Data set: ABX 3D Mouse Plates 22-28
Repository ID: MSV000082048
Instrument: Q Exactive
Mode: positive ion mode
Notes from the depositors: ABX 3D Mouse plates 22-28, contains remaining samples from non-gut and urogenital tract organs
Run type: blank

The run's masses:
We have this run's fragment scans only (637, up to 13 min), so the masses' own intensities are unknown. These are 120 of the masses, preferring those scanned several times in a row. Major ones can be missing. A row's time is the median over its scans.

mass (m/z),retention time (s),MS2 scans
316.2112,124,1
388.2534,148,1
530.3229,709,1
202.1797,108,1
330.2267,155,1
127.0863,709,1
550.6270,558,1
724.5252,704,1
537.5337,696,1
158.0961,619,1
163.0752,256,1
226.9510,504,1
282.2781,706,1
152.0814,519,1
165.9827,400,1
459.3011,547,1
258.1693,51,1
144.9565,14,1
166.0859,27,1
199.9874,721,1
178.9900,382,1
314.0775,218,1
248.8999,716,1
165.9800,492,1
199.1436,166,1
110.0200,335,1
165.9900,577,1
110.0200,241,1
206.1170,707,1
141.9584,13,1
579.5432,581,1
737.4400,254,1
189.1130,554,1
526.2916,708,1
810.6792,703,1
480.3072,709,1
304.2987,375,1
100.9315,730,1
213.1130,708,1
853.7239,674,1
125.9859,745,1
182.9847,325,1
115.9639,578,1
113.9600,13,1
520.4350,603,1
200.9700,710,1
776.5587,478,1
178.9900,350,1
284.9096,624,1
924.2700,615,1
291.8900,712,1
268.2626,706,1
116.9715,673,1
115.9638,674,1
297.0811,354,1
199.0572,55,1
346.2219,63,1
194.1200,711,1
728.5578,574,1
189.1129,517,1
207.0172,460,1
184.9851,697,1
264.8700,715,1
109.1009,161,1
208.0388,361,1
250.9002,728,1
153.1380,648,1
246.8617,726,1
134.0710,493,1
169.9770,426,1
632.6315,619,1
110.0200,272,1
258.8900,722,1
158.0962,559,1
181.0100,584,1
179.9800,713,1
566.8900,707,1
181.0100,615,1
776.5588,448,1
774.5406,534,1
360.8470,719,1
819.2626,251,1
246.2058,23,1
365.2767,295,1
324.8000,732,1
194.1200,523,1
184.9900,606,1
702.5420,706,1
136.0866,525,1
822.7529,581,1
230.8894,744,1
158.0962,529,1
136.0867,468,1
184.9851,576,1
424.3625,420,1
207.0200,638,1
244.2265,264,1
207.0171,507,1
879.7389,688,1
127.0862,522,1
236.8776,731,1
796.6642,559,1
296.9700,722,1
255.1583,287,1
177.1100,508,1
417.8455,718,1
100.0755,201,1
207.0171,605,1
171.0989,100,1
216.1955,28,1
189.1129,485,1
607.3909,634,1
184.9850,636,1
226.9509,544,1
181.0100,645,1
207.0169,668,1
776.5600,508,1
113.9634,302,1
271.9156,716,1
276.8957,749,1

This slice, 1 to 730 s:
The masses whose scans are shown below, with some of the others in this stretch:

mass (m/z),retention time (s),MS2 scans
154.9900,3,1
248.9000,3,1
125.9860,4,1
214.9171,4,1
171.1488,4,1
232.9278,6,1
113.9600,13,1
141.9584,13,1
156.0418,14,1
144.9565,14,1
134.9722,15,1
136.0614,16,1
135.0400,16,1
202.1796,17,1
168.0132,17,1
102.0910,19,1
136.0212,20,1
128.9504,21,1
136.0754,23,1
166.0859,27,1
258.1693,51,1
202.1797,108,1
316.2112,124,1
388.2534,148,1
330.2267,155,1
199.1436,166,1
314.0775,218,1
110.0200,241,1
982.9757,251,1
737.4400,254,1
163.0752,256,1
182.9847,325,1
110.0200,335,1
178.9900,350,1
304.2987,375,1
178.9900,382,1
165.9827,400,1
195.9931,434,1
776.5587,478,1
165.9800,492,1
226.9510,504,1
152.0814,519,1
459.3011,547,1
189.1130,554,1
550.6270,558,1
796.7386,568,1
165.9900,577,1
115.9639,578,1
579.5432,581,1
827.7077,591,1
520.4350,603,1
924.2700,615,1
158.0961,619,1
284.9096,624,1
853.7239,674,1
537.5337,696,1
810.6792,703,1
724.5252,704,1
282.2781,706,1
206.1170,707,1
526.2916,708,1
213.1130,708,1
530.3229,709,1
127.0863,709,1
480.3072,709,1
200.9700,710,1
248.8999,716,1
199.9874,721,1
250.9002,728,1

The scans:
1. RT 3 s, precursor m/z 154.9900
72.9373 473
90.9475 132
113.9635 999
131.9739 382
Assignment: Likely inorganic or metal-containing ion. Confidence 0.80.

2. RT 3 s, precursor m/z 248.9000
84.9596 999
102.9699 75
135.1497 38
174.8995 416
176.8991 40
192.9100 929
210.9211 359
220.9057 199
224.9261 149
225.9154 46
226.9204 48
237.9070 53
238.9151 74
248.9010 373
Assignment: Likely inorganic or metal-containing ion. Confidence 0.80.

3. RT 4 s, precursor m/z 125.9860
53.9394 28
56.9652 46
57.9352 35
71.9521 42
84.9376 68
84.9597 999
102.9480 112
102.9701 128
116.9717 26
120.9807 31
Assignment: Likely inorganic or metal-containing ion. Confidence 0.80.

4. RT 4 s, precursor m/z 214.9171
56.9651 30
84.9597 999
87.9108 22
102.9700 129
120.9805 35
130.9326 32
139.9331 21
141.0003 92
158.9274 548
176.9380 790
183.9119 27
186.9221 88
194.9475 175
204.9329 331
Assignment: Likely inorganic or metal-containing ion. Confidence 0.80.

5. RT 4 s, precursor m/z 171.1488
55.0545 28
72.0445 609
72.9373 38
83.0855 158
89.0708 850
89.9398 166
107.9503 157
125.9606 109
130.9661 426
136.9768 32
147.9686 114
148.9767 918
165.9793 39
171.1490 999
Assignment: Best ion formula, uncertain: C9H19N2O+.

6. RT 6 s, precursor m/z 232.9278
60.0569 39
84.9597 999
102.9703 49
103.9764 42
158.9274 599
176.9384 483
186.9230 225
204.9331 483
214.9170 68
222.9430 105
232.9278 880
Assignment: Likely inorganic or metal-containing ion. Confidence 0.80.

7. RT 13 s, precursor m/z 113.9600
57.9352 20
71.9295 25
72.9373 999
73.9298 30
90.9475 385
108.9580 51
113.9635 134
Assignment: Likely inorganic or metal-containing ion. Confidence 0.80.

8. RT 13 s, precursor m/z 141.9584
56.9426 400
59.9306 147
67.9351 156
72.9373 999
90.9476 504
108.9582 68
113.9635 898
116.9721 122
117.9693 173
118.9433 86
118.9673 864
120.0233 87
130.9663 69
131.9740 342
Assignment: Likely inorganic or metal-containing ion. Confidence 0.80.

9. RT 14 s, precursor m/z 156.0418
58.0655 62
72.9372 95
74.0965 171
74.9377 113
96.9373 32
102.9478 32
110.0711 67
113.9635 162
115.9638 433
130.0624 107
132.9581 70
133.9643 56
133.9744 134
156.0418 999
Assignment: Likely inorganic or metal-containing ion. Confidence 0.80.

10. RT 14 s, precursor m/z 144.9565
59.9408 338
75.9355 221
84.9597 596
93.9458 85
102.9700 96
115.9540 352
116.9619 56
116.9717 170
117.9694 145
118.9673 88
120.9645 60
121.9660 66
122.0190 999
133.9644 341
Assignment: Likely inorganic or metal-containing ion. Confidence 0.80.

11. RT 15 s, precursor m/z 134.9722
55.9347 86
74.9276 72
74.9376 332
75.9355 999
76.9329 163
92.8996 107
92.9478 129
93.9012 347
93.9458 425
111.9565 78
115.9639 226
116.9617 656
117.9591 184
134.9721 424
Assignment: Likely inorganic or metal-containing ion. Confidence 0.80.

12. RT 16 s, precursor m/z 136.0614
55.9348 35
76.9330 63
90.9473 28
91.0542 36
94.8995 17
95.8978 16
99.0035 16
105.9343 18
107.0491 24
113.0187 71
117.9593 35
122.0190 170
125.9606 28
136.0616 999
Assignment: Best ion formula, uncertain: C5H6N5+.

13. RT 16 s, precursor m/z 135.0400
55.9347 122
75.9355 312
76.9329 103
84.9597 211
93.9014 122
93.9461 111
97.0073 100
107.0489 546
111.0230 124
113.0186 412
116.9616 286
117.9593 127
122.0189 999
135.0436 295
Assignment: No confident formula. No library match.

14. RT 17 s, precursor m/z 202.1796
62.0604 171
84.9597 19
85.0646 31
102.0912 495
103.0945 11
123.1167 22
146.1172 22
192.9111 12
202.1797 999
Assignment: Likely 4-Hydroxy-1-(2-hydroxyethyl)-2,2,6,6-tetramethylpiperidine, CC1(C)CC(O)CC(C)(C)N1CCO (C11H23NO2, [M+H]+). Confidence 0.78. Class: Piperidines.
Peak assignments: 62.0604 = C2H8NO+ | 85.0646 = C5H9O+ | 102.0912 = C5H12NO+ | 123.1167 = C9H15+ | 146.1172 = C7H16NO2+ loss of C4H8 | 202.1797 = precursor
Chance of each structure for C11H23NO2 [M+H]+: 4-Hydroxy-1-(2-hydroxyethyl)-2,2,6,6-tetramethylpiperidine, CC1(C)CC(O)CC(C)(C)N1CCO (78%) | 1-(2-hydroxyethyl)-2,2,5,6-tetramethylpiperidin-4-ol, CC1C(O)CC(C)(C)N(CCO)C1C (4%) | 1-(2-hydroxyethyl)-2,2,5,5-tetramethylpiperidin-4-ol, CC1(C)CN(CCO)C(C)(C)CC1O (4%) | not listed (14%)

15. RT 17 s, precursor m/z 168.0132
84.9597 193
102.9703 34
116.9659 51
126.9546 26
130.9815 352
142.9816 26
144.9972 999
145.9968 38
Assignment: Likely inorganic or metal-containing ion. This scan alone may not settle the call. Confidence 0.78.

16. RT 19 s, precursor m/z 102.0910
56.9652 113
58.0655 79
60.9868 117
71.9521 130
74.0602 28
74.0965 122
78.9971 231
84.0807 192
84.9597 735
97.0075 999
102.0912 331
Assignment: Ion formula C5H12NO+; adduct and structure open. May be an in-source fragment. Some main peaks are unassigned, so the spectrum may be mixed.

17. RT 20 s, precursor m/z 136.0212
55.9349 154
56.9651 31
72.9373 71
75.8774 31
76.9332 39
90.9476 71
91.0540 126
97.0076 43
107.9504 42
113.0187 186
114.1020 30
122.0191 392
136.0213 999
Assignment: Likely inorganic or metal-containing ion. This scan alone may not settle the call. Confidence 0.78.

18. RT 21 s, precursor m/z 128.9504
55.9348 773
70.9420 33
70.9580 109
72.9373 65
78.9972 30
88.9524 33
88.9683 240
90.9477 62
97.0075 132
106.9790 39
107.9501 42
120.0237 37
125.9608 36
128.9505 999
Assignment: Likely inorganic or metal-containing ion. Confidence 0.80.

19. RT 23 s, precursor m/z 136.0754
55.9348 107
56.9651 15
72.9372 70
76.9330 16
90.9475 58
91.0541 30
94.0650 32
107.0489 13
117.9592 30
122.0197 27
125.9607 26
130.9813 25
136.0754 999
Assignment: Ion formula C8H10NO+; adduct and structure open.

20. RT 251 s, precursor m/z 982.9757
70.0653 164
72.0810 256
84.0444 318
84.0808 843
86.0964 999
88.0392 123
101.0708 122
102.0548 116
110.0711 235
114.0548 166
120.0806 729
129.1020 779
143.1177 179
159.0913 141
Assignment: Low-mass fragments fit 159.0913 C10H11N2+, 143.1177 C7H15N2O+, 129.1020 C6H13N2O+, 120.0806 C8H10N+, 114.0548 C5H8NO2+, 110.0711 C5H8N3+, 102.0548 C4H8NO2+, 101.0708 C4H9N2O+, 88.0392 C3H6NO2+, 86.0964 C5H12N+, 84.0808 C5H10N+, 84.0444 C4H6NO+, 72.0810 C4H10N+, 70.0653 C4H8N+. Often a marker: 120.0806 (phenylalanine immonium), 110.0711 (histidine immonium), 86.0964 (leucine or isoleucine immonium); isomers are possible. No confident formula. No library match.

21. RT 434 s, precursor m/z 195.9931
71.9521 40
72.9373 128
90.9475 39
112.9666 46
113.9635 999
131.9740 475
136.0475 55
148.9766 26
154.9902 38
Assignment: Likely inorganic or metal-containing ion. Confidence 0.80.

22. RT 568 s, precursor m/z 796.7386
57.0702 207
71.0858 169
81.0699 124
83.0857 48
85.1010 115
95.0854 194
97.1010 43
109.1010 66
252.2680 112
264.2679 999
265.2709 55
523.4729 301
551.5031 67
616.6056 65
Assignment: Ion formula C49H98NO6+; adduct and structure open. Confidence 1.00. Class: Glycerolipids.
Peak assignments: 57.0702 = C4H9+ | 71.0858 = C5H11+ | 81.0699 = C6H9+ | 83.0857 = C6H11+ | 85.1010 = C6H13+ | 95.0854 = C7H11+ | 97.1010 = C7H13+ | 109.1010 = C8H13+ | 252.2680 = C17H34N+ | 264.2679 = C18H34N+ | 523.4729 = C33H63O4+ | 551.5031 = C35H67O4+

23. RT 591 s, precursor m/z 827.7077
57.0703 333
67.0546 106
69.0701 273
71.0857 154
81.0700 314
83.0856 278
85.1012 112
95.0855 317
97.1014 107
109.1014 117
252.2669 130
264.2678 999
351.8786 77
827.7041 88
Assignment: Best ion formula, uncertain: C51H96NaO6+. The call may need more than this one scan. Confidence 0.71.
Peak assignments: 57.0703 = C4H9+ | 67.0546 = C5H7+ | 69.0701 = C5H9+ | 71.0857 = C5H11+ | 81.0700 = C6H9+ | 83.0856 = C6H11+ | 85.1012 = C6H13+ | 95.0855 = C7H11+ | 97.1014 = C7H13+ | 109.1014 = C8H13+ | 827.7041 = precursor

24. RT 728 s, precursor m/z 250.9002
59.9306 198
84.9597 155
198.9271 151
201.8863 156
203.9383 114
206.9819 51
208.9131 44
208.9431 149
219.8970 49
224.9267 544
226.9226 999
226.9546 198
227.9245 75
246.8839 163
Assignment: Likely inorganic or metal-containing ion. Confidence 0.65.

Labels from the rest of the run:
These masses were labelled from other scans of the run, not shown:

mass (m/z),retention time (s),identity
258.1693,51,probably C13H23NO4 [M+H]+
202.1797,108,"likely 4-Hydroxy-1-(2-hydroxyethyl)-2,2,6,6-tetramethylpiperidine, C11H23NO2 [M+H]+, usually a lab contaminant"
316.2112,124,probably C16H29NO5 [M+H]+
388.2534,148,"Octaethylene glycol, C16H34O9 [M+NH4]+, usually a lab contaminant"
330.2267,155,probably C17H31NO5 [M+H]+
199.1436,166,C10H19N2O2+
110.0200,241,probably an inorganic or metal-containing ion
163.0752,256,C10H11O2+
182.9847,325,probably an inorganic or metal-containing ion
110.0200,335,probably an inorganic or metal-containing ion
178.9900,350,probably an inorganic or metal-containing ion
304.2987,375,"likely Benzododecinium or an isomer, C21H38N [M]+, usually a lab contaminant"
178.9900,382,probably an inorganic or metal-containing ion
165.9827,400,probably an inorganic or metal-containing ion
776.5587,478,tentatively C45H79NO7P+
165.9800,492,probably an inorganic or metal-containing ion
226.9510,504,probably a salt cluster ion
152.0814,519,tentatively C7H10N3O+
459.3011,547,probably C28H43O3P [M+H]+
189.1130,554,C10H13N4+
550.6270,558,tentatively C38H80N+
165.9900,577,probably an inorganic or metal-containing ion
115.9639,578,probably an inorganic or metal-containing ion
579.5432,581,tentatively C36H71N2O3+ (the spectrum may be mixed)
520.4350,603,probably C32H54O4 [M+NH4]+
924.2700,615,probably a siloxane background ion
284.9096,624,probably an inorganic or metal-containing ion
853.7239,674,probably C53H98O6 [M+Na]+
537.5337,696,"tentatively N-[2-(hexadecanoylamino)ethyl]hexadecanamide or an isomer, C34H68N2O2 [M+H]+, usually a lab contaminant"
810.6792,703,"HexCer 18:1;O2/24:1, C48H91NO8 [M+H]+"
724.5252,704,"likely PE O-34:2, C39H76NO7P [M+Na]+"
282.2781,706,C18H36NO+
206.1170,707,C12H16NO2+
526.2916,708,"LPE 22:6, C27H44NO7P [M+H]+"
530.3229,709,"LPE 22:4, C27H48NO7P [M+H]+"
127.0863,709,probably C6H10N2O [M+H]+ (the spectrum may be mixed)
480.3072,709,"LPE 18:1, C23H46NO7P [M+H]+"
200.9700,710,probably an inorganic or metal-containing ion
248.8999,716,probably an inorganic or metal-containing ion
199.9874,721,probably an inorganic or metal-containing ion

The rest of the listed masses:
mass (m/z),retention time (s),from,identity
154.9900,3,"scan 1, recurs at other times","probably an inorganic or metal-containing ion (perhaps background, or a peak's tail)"
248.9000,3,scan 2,probably an inorganic or metal-containing ion
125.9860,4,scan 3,probably an inorganic or metal-containing ion
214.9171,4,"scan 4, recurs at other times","probably an inorganic or metal-containing ion (perhaps background, or a peak's tail)"
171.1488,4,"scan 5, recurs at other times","tentatively C9H19N2O+ (perhaps background, or a peak's tail)"
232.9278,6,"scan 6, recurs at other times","probably an inorganic or metal-containing ion (perhaps background, or a peak's tail)"
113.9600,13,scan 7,probably an inorganic or metal-containing ion
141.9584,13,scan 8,probably an inorganic or metal-containing ion
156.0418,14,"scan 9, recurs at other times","probably an inorganic or metal-containing ion (perhaps background, or a peak's tail)"
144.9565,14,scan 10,probably an inorganic or metal-containing ion
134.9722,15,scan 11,probably an inorganic or metal-containing ion
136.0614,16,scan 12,tentatively C5H6N5+
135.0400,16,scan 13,unknown
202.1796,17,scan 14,"likely 4-Hydroxy-1-(2-hydroxyethyl)-2,2,6,6-tetramethylpiperidine, C11H23NO2 [M+H]+, usually a lab contaminant"
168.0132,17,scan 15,probably an inorganic or metal-containing ion
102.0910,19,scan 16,probably C5H12NO+ (the spectrum may be mixed)
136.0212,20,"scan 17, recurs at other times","probably an inorganic or metal-containing ion (perhaps background, or a peak's tail)"
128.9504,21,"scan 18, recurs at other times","probably an inorganic or metal-containing ion (perhaps background, or a peak's tail)"
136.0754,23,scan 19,probably C8H10NO+
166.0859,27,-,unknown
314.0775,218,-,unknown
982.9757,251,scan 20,unknown
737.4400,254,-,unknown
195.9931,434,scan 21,probably an inorganic or metal-containing ion
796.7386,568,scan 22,C49H98NO6+
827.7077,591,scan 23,tentatively C51H96NaO6+
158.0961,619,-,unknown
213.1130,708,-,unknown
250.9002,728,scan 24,probably an inorganic or metal-containing ion